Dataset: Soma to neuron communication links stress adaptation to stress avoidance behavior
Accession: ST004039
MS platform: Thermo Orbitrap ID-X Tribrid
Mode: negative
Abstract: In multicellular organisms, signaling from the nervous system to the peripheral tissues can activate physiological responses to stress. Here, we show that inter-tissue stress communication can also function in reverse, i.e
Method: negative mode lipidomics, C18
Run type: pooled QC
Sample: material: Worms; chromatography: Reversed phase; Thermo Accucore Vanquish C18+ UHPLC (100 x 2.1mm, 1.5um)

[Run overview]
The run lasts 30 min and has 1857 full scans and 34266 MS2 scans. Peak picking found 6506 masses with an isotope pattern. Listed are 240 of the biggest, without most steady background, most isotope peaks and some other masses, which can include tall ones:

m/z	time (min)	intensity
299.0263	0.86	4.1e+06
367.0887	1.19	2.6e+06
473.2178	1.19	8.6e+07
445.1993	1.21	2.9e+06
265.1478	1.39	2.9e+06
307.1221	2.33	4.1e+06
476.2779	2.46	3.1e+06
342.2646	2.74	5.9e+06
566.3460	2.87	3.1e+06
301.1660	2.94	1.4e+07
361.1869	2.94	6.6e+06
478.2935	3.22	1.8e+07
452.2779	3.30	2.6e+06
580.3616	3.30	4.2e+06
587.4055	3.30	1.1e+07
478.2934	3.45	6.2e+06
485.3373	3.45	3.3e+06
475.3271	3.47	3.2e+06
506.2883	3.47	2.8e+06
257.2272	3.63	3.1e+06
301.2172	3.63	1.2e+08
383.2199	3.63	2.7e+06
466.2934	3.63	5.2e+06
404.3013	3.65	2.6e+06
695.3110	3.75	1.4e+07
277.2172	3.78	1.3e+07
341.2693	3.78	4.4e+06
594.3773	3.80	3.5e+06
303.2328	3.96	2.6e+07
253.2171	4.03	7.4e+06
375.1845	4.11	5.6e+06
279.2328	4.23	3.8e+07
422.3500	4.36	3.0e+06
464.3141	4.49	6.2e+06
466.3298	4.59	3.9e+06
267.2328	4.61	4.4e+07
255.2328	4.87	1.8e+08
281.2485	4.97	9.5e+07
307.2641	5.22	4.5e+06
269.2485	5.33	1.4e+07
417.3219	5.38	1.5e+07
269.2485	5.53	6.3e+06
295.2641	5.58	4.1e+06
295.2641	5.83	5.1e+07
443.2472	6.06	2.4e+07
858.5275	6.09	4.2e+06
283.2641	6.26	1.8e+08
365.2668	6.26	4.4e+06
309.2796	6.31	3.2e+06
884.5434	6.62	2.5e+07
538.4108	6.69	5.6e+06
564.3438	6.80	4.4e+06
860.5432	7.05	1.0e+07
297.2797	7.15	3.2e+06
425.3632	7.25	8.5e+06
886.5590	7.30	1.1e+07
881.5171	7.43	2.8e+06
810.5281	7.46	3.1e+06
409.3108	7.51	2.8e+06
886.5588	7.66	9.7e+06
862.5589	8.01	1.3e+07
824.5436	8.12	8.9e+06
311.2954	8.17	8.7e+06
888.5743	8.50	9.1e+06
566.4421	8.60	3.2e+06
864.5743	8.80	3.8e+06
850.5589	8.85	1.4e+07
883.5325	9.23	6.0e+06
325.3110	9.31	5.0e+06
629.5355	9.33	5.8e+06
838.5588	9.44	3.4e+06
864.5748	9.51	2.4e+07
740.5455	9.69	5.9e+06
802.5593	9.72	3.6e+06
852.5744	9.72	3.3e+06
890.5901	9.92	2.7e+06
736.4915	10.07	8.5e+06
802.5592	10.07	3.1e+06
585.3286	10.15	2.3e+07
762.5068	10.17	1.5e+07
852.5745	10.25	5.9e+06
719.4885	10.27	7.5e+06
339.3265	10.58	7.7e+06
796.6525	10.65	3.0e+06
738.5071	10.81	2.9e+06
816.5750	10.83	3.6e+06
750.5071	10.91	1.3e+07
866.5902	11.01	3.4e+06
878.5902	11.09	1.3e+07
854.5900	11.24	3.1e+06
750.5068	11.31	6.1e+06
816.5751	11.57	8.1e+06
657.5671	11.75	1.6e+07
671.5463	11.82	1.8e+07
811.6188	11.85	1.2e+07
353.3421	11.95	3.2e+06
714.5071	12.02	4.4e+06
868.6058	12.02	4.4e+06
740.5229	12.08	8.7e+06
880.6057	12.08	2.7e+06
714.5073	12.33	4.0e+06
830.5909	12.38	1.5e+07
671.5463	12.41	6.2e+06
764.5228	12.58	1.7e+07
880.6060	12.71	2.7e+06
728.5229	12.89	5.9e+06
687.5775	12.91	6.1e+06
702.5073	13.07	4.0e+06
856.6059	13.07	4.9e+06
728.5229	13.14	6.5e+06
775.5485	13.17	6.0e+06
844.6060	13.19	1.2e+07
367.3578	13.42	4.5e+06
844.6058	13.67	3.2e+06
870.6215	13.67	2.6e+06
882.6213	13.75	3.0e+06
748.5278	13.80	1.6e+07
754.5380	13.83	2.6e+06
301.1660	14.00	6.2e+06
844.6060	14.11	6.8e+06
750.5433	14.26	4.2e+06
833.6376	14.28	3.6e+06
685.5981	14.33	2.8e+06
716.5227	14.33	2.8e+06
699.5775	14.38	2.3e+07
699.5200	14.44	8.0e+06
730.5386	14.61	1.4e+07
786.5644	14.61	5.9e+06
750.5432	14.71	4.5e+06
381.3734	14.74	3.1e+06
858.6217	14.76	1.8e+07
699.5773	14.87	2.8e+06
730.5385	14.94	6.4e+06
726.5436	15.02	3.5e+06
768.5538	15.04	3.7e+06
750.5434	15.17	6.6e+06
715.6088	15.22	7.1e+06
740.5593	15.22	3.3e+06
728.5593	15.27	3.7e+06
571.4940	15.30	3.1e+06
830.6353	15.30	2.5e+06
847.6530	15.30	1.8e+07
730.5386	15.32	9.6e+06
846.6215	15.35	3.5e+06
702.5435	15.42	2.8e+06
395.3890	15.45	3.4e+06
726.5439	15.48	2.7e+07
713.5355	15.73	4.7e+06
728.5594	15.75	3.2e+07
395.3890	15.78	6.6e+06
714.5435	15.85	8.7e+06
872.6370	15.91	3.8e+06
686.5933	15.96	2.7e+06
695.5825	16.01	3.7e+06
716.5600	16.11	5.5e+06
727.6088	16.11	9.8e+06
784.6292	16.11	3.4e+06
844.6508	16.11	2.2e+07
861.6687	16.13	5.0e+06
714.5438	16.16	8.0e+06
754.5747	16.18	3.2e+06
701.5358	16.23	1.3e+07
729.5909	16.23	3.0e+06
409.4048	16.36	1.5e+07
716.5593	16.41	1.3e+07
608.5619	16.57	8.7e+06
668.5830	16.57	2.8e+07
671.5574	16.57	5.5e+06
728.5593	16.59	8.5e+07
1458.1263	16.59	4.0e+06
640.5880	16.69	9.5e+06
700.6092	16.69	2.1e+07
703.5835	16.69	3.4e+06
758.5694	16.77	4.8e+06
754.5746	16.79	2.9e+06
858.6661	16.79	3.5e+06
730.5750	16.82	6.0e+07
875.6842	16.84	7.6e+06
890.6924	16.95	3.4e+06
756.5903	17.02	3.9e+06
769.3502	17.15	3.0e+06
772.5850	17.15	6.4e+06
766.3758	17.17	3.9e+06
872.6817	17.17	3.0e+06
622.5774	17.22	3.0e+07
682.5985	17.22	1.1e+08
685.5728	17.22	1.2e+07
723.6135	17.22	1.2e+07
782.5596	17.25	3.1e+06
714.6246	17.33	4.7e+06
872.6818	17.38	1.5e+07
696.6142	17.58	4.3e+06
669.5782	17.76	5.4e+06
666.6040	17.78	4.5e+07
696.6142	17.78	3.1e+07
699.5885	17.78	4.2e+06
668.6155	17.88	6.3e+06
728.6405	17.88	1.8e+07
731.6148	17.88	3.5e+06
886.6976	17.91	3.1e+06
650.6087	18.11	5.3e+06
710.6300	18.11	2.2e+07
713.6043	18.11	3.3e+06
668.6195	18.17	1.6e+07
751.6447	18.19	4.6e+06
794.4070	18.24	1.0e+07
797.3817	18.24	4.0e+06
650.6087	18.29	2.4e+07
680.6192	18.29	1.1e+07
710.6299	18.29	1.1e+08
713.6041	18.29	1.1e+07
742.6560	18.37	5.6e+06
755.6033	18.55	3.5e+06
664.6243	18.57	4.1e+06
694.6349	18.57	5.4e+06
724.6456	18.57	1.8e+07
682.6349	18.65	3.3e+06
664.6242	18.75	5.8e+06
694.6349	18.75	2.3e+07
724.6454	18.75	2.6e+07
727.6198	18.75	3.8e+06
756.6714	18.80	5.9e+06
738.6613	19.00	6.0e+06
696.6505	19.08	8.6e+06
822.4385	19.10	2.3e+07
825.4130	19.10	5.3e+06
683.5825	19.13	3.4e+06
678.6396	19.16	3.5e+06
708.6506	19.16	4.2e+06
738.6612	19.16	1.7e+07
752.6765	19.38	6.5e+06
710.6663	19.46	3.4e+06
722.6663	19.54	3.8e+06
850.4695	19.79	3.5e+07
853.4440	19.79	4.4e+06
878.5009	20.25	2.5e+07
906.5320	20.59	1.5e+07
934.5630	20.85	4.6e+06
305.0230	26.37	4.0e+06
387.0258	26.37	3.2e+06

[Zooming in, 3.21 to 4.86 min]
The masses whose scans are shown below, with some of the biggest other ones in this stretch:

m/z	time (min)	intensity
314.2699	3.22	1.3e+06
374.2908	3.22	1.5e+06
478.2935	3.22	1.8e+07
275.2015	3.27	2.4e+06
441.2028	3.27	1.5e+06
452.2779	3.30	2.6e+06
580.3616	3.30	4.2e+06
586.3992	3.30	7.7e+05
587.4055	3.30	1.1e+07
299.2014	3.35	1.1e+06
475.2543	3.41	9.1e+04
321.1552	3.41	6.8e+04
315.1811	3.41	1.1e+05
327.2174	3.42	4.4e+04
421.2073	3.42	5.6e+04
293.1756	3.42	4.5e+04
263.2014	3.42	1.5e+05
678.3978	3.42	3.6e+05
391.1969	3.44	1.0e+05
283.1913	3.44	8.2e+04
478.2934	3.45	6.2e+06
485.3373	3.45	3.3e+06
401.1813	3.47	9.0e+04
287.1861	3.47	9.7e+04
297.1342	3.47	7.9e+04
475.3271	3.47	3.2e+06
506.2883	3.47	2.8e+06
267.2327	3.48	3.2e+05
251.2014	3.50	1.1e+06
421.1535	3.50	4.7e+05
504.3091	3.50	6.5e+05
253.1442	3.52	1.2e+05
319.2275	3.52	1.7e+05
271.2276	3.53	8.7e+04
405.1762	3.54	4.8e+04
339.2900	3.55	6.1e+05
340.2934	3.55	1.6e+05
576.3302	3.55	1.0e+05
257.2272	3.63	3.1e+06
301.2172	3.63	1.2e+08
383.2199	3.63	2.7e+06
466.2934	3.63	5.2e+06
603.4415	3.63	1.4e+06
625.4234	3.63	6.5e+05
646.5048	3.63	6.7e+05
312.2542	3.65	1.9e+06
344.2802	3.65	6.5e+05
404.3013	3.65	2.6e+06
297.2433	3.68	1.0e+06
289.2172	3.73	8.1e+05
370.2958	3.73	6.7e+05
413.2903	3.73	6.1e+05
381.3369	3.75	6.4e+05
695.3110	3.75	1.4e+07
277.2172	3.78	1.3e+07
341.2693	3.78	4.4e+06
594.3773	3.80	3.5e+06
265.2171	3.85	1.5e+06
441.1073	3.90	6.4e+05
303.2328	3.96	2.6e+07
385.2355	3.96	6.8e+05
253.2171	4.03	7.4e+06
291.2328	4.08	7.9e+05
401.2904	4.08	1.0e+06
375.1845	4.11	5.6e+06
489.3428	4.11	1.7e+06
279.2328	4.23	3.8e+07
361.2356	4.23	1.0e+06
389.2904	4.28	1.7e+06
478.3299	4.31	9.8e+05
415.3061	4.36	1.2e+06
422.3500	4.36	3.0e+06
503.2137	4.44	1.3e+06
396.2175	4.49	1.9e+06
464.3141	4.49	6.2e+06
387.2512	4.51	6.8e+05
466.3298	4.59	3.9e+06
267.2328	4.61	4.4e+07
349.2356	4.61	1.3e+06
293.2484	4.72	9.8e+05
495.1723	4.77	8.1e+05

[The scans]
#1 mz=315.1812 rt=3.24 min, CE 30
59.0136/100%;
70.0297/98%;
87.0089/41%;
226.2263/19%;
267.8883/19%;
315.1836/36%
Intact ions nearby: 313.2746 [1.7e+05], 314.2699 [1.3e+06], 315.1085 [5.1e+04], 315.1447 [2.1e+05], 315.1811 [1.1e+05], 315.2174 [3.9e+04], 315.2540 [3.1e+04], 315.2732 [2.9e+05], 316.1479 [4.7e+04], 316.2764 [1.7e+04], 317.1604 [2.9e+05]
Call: Ion formula C16H27O6-; adduct and structure open. A better scan would help confirm this. The spectrum may be mixed.
Assigned peaks: 59.0136: C2H3O2-; 87.0089: C3H3O3-; 315.1836: C16H27O6- precursor

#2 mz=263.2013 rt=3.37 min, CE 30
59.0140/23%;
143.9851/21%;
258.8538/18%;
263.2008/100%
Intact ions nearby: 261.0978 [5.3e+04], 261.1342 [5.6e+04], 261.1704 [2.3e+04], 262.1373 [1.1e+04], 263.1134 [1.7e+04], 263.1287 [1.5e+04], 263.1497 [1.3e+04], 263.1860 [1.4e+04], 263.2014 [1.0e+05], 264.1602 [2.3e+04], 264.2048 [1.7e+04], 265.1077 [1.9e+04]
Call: Ion formula probably C17H27O2-.

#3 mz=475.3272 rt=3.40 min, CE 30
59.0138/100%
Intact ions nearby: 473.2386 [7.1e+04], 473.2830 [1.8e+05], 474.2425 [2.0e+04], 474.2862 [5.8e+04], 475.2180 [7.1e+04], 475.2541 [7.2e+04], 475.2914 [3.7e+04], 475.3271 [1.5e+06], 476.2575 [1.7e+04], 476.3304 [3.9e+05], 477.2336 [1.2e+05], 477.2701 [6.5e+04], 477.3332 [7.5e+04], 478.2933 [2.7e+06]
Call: Ion formula probably C25H47O8-. A better scan would help confirm this.
Assigned peaks: 59.0138: C2H3O2-

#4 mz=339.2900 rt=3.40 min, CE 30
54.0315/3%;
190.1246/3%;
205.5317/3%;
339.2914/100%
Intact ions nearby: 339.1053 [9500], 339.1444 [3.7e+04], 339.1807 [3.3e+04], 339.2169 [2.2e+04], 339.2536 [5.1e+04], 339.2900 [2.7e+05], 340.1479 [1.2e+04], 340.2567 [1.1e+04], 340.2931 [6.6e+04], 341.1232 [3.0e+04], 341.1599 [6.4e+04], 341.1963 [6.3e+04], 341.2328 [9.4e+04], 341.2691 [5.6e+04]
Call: Ion formula probably C21H39O3-. A better scan would help confirm this.

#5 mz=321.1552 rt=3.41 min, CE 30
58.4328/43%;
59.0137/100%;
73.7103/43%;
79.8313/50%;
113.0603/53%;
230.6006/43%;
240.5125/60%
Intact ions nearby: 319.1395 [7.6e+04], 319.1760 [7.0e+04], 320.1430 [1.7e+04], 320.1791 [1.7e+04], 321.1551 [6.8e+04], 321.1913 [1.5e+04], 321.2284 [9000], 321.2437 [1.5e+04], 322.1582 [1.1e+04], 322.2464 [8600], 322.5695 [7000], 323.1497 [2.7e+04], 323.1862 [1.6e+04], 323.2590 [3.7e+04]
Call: Ion formula probably C14H25O8-. A better scan would help confirm this. Much of the strong signal is not assigned to this ion.

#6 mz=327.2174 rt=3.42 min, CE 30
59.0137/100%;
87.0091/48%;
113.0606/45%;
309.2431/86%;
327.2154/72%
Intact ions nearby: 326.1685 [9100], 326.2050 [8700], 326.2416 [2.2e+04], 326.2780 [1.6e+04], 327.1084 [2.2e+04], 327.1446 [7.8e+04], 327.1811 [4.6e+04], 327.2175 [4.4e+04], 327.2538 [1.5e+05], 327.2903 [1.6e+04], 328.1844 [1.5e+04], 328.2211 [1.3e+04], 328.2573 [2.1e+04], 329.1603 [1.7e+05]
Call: Ion formula C18H31O5-; adduct and structure open. A better scan would help confirm this. The spectrum may be mixed.
Assigned peaks: 59.0137: C2H3O2-; 87.0091: C3H3O3-; 113.0606: C6H9O2-; 327.2154: C18H31O5- precursor

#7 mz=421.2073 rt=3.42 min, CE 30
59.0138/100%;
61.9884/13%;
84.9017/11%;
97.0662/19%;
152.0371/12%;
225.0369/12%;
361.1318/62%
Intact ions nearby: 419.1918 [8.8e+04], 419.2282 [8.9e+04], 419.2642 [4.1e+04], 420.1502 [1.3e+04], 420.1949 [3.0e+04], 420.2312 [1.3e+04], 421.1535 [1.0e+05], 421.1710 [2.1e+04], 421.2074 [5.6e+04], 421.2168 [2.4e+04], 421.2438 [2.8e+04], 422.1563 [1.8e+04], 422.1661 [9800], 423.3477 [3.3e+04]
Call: Ion formula probably C19H33O10-. A better scan would help confirm this. The spectrum may be mixed.
Assigned peaks: 59.0138: C2H3O2-; 97.0662: C6H9O-

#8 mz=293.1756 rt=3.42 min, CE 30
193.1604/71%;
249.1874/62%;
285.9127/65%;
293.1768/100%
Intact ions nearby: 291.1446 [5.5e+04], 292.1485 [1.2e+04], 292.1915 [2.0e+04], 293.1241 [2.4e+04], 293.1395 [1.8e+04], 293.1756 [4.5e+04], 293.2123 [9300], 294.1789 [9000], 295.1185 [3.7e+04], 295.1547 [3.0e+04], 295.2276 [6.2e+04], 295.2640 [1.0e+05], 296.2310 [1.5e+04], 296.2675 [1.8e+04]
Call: Likely formula C17H26O4 ([M-H]-, ion C17H25O4-). The spectrum may be mixed.

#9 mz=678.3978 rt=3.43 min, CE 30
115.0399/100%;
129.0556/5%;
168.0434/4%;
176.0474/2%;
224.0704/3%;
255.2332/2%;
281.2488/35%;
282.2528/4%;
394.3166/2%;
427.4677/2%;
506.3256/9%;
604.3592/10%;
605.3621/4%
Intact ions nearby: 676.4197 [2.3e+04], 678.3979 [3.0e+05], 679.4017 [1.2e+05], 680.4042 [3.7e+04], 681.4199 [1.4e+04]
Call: Likely formula C31H58NO9P ([M+CH3COO]-, ion C33H61NO11P-). Likely class: Glycerophospholipids.
Assigned peaks: 115.0399: C5H7O3-; 129.0556: C6H9O3-; 281.2488: C18H33O2-; 506.3256: C25H49NO7P-

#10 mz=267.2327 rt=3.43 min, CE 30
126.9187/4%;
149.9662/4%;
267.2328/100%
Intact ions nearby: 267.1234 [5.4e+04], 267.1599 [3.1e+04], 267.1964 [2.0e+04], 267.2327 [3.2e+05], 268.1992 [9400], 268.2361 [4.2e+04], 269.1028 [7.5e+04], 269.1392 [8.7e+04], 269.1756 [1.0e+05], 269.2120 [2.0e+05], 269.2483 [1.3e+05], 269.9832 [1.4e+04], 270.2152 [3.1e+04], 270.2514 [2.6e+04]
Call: Ion formula probably C17H31O2-. A better scan would help confirm this.

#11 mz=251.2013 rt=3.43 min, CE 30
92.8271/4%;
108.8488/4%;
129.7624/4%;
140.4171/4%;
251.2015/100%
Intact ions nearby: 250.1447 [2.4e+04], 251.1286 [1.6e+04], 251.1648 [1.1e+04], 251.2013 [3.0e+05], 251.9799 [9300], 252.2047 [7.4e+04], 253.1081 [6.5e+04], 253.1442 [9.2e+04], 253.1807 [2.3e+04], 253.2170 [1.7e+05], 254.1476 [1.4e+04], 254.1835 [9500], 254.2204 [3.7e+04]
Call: Ion formula C16H27O2-; adduct and structure open. A better scan would help confirm this.

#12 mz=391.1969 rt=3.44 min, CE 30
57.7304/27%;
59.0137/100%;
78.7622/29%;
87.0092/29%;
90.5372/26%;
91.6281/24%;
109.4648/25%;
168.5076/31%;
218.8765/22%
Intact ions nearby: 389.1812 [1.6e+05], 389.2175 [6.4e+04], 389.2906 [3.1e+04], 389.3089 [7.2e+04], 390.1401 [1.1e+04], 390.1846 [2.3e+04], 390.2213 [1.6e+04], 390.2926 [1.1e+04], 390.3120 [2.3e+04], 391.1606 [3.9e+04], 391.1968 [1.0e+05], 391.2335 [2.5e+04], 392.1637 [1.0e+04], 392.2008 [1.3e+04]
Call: Ion formula probably C18H31O9-. Much of the strong signal is not assigned to this ion.

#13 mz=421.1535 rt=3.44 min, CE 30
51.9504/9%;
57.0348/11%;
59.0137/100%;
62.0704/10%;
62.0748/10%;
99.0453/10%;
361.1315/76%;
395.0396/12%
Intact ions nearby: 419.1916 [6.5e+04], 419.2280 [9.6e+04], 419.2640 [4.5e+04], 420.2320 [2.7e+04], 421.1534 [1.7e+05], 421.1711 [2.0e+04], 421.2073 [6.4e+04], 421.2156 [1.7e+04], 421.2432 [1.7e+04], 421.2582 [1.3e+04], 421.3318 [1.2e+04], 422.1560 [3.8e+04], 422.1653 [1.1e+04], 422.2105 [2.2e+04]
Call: Tentative formulas, best first: C18H29O9S- 0.87; C20H26N2O6P- 0.12. The first would be C18H30O9S as [M-H]-. Under C18H29O9S-: assigned product ions: 361.1315 C16H25O7S-, 99.0453 C5H7O2-, 59.0137 C2H3O2-, 57.0348 C3H5O-.

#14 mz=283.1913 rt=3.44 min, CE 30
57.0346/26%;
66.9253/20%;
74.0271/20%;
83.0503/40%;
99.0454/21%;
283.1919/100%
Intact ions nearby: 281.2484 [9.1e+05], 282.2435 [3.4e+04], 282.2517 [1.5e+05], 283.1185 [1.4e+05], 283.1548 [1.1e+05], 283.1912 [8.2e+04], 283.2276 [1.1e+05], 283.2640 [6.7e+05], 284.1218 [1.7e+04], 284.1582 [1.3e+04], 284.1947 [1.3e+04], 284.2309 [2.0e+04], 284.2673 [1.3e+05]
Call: Ion formula C16H27O4-; adduct and structure open.
Assigned peaks: 57.0346: C3H5O-; 83.0503: C5H7O-; 99.0454: C5H7O2-; 283.1919: C16H27O4- precursor

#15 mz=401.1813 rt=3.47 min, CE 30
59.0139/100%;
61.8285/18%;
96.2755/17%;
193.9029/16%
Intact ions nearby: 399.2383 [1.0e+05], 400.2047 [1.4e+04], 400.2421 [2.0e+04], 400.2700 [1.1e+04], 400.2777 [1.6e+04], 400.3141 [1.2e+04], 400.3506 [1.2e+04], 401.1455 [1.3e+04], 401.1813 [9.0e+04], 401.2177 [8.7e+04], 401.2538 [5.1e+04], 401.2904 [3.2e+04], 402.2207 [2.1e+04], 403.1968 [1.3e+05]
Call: Ion formula C19H29O9-; adduct and structure open. A better scan would help confirm this. The spectrum may be mixed.
Assigned peaks: 59.0139: C2H3O2-

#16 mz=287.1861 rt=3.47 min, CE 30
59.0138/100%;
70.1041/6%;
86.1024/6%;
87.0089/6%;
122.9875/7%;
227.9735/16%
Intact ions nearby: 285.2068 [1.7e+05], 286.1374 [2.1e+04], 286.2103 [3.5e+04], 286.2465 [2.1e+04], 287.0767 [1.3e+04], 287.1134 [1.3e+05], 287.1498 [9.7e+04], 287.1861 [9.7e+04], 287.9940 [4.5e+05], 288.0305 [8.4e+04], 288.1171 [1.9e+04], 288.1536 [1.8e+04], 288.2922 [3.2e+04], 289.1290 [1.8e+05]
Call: Ion formula probably C15H27O5-. A better scan would help confirm this. The spectrum may be mixed.
Assigned peaks: 59.0138: C2H3O2-; 87.0089: C3H3O3-

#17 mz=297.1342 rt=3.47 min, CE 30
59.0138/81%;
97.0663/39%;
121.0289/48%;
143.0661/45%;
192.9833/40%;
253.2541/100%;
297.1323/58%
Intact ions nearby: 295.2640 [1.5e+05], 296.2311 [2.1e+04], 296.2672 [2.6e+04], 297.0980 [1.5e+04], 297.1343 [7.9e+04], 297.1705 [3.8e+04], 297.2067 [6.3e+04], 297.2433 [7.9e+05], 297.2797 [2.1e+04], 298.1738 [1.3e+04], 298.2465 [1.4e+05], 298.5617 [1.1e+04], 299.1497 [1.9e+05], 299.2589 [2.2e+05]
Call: Ion formula C15H21O6-; adduct and structure open. A better scan would help confirm this. The spectrum may be mixed.

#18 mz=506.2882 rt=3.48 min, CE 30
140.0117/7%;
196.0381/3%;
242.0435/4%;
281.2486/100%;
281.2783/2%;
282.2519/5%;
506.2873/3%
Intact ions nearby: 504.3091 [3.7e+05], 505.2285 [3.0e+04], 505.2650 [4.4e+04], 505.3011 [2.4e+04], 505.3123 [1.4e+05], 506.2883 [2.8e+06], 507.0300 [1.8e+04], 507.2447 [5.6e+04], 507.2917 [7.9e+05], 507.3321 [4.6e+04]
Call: Likely formula C24H46NO8P ([M-H]-, ion C24H45NO8P-). Likely class: Glycerophospholipids.
Ranked candidates for C24H46NO8P [M-H]-: CCCCCCCCC=CCCCCCCCC(=O)OCC(COP(=O)(O)OCCN)OC=O (in silico) 15%; CCCCCCCCC=CCCCCCCCC(=O)OC(COC=O)COP(=O)(O)OCCN (in silico) 8%; none of these 77%
Assigned peaks: 140.0117: C2H7NO4P-; 281.2486: C18H33O2-; 506.2873: C24H45NO8P- precursor

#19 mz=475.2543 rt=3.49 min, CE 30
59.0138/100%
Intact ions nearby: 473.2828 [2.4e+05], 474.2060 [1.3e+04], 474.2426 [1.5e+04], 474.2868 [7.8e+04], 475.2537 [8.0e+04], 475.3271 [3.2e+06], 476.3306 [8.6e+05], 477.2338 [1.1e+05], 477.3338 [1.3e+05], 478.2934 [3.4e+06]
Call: Ion formula probably C23H39O10-. A better scan would help confirm this. The spectrum may be mixed.
Assigned peaks: 59.0138: C2H3O2-

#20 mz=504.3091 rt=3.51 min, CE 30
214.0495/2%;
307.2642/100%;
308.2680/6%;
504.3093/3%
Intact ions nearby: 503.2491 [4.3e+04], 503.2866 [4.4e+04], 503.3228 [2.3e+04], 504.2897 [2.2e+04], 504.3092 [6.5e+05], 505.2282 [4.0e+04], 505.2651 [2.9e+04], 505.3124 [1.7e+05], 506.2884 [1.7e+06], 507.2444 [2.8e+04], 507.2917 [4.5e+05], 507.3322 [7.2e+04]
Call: [M-H]- of LPE 20:2, C25H48NO7P (rule-based lipid annotation). Double-bond position and branching are not determined.
Assigned peaks: 307.2642: C20H35O2-; 504.3093: C25H47NO7P- precursor

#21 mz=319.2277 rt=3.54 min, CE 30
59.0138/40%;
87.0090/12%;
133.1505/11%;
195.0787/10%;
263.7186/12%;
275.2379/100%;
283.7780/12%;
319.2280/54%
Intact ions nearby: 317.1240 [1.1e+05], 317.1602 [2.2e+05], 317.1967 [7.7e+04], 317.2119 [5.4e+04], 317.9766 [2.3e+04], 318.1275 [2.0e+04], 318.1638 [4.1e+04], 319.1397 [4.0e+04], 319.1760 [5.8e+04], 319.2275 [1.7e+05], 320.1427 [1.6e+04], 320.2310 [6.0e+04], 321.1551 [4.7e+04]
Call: Likely formula C20H32O3 ([M-H]-, ion C20H31O3-).
Assigned peaks: 59.0138: C2H3O2-; 87.0090: C3H3O3-; 275.2379: C19H31O- (loss of CO2); 319.2280: C20H31O3- precursor

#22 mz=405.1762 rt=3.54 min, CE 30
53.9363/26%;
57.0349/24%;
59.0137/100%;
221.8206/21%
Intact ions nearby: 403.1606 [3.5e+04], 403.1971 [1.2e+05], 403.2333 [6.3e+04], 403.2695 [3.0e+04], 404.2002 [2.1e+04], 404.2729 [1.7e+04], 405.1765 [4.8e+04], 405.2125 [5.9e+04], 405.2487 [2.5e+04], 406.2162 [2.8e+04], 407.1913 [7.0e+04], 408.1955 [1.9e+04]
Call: Ion formula C18H29O10-; adduct and structure open.
Assigned peaks: 57.0349: C3H5O-; 59.0137: C2H3O2-

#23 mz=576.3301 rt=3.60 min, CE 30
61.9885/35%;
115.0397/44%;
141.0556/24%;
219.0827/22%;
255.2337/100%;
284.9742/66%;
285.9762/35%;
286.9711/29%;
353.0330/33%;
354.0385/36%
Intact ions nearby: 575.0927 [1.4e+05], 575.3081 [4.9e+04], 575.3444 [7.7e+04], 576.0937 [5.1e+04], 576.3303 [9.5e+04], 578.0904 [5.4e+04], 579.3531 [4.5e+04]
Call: Not annotated.

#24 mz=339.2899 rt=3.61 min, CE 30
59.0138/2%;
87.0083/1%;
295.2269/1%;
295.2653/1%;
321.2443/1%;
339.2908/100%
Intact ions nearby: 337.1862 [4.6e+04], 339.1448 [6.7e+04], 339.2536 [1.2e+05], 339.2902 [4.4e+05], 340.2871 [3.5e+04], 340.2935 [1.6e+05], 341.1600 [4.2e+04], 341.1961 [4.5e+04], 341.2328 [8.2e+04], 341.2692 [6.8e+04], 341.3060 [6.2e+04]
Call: Likely formula C21H40O3 ([M-H]-, ion C21H39O3-).
Assigned peaks: 59.0138: C2H3O2-; 87.0083: C3H3O3-; 295.2269: C18H31O3- (loss of C3H8); 339.2908: C21H39O3- precursor

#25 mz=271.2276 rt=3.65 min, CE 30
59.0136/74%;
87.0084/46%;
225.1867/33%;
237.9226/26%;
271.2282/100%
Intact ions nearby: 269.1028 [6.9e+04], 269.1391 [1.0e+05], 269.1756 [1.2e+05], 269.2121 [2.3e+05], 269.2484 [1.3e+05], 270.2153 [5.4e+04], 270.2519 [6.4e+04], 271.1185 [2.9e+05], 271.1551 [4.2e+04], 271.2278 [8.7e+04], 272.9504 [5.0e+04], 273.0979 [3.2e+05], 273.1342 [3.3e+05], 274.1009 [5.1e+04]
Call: Ion formula C16H31O3-; adduct and structure open.
Assigned peaks: 59.0136: C2H3O2-; 87.0084: C3H3O3-; 225.1867: C14H25O2- (loss of C2H6O); 271.2282: C16H31O3- precursor

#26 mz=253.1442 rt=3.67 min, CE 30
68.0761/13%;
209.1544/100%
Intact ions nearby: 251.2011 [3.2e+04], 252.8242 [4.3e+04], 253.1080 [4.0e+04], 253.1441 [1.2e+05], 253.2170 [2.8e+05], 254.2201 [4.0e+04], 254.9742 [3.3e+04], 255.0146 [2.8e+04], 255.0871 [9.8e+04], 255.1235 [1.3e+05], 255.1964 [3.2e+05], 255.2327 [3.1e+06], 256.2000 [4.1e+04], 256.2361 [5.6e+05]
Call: Likely formula C14H22O4 ([M-H]-, ion C14H21O4-).
Assigned peaks: 209.1544: C13H21O2- (loss of CO2)

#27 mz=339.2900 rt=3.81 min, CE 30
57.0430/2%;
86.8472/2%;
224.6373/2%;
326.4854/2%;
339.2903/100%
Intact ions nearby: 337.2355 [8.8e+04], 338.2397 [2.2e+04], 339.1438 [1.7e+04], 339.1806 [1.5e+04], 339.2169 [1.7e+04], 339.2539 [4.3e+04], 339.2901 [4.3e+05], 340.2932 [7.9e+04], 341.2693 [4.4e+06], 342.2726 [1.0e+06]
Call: Ion formula probably C21H39O3-. A better scan would help confirm this.

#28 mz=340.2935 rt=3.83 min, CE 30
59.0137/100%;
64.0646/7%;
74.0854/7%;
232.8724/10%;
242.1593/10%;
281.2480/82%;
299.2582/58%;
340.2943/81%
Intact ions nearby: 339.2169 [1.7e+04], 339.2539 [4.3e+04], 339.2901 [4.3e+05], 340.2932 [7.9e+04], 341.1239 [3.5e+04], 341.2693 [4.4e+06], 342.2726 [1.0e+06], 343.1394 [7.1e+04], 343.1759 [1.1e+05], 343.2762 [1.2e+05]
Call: Ion formula probably C21H39O3-. What was isolated is the M+1 isotope of that ion.

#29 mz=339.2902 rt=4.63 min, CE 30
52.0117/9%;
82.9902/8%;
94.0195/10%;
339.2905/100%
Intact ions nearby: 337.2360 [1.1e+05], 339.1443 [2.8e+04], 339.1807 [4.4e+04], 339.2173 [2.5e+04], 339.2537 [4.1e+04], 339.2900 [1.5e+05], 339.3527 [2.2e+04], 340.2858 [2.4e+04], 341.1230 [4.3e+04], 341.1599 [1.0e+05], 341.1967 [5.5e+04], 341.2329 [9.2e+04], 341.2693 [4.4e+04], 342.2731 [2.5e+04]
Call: Ion formula probably C21H39O3-. The spectrum may be mixed.

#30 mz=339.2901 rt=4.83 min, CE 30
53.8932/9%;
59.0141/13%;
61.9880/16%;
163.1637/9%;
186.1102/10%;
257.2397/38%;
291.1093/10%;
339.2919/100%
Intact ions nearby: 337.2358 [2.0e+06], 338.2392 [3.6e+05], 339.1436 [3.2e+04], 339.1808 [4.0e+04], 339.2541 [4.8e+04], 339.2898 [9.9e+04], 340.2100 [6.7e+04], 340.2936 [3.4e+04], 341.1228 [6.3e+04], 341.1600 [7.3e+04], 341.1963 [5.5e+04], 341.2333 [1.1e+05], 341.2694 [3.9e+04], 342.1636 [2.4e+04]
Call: Ion formula C21H39O3-; adduct and structure open. A better scan would help confirm this. The spectrum may be mixed.

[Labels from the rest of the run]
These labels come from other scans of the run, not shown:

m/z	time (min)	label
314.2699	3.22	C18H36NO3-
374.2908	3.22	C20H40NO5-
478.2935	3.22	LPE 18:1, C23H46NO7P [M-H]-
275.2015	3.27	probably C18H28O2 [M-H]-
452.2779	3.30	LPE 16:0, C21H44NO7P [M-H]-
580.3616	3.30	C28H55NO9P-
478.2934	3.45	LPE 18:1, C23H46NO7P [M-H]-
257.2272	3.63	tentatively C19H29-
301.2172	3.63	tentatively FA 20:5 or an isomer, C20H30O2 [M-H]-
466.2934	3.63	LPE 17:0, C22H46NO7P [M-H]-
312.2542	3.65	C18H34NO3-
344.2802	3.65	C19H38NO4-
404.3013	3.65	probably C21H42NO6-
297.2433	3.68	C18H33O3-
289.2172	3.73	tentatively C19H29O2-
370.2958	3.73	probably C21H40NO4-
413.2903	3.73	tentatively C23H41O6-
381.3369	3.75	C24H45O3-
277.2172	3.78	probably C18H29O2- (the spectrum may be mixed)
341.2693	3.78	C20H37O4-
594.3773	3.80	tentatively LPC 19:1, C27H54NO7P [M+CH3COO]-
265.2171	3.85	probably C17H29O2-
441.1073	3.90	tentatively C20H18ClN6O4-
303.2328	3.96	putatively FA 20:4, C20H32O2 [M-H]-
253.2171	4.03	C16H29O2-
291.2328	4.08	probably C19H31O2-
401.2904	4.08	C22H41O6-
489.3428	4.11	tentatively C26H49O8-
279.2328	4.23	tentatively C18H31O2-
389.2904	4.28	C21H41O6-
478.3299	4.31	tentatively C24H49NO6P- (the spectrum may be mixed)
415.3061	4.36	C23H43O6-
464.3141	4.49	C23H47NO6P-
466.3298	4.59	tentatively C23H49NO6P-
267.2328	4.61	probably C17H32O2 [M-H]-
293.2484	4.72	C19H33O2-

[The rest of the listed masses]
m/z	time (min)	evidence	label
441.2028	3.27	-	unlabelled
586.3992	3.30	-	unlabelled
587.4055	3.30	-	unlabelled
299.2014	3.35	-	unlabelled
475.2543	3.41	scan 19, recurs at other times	tentatively C23H39O10- (the spectrum may be mixed) (perhaps background, or a peak's tail)
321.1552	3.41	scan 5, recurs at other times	tentatively C14H25O8- (the spectrum may be mixed) (perhaps background, or a peak's tail)
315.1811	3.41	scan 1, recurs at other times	probably C16H27O6- (the spectrum may be mixed) (perhaps background, or a peak's tail)
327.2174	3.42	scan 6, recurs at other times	probably C18H31O5- (the spectrum may be mixed) (perhaps background, or a peak's tail)
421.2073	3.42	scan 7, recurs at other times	tentatively C19H33O10- (the spectrum may be mixed) (perhaps background, or a peak's tail)
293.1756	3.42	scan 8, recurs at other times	probably C17H26O4 [M-H]- (the spectrum may be mixed) (perhaps background, or a peak's tail)
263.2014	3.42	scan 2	tentatively C17H27O2-
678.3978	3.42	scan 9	probably C31H58NO9P [M+CH3COO]-
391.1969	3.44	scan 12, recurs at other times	tentatively C18H31O9- (the spectrum may be mixed) (perhaps background, or a peak's tail)
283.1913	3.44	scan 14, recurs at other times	C16H27O4- (perhaps background, or a peak's tail)
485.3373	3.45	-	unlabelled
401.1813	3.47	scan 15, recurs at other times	probably C19H29O9- (the spectrum may be mixed) (perhaps background, or a peak's tail)
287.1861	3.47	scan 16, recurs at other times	tentatively C15H27O5- (the spectrum may be mixed) (perhaps background, or a peak's tail)
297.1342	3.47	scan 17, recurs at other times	probably C15H21O6- (the spectrum may be mixed) (perhaps background, or a peak's tail)
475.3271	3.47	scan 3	tentatively C25H47O8-
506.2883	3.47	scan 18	probably C24H46NO8P [M-H]-
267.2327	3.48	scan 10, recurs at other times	tentatively C17H31O2- (perhaps background, or a peak's tail)
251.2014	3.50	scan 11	probably C16H27O2-
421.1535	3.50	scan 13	unlabelled
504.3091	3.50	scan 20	LPE 20:2, C25H48NO7P [M-H]-
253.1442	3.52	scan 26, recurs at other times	probably C14H22O4 [M-H]- (perhaps background, or a peak's tail)
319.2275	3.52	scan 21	probably C20H32O3 [M-H]-
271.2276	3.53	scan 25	C16H31O3-
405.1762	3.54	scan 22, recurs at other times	C18H29O10- (perhaps background, or a peak's tail)
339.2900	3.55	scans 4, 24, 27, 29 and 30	probably C21H40O3 [M-H]-
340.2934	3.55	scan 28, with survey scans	probably an isotope peak of 339.2900
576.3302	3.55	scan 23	unlabelled
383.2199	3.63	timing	probably [M-H+CH3COONa]- of the molecule that gives 301.2172 (tentatively FA 20:5 or an isomer)
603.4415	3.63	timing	probably [2M-H]- of the molecule that gives 301.2172 (tentatively FA 20:5 or an isomer)
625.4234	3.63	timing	probably [2M+Na-2H]- of the molecule that gives 301.2172 (tentatively FA 20:5 or an isomer)
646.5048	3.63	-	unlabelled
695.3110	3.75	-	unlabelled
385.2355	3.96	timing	probably [M-H+CH3COONa]- of the molecule that gives 303.2328 (putatively FA 20:4)
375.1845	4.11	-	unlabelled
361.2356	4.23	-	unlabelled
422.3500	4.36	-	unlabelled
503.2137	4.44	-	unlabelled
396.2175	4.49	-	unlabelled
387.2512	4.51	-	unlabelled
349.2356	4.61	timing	probably [M-H+CH3COONa]- of the molecule that gives 267.2328 (C17H32O2)
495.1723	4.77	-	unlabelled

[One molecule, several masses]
- At 3.63 min, 4 masses probably come from one molecule, tentatively FA 20:5 or an isomer (C20H30O2): 301.2172 [M-H]-, 383.2199 [M-H+CH3COONa]-, 603.4415 [2M-H]- and 625.4234 [2M+Na-2H]-.
- At 3.96 min, 2 masses probably come from one molecule, putatively FA 20:4 (C20H32O2): 303.2328 [M-H]- and 385.2355 [M-H+CH3COONa]-.
- At 4.61 min, 2 masses probably come from one molecule, C17H32O2: 267.2328 [M-H]- and 349.2356 [M-H+CH3COONa]-.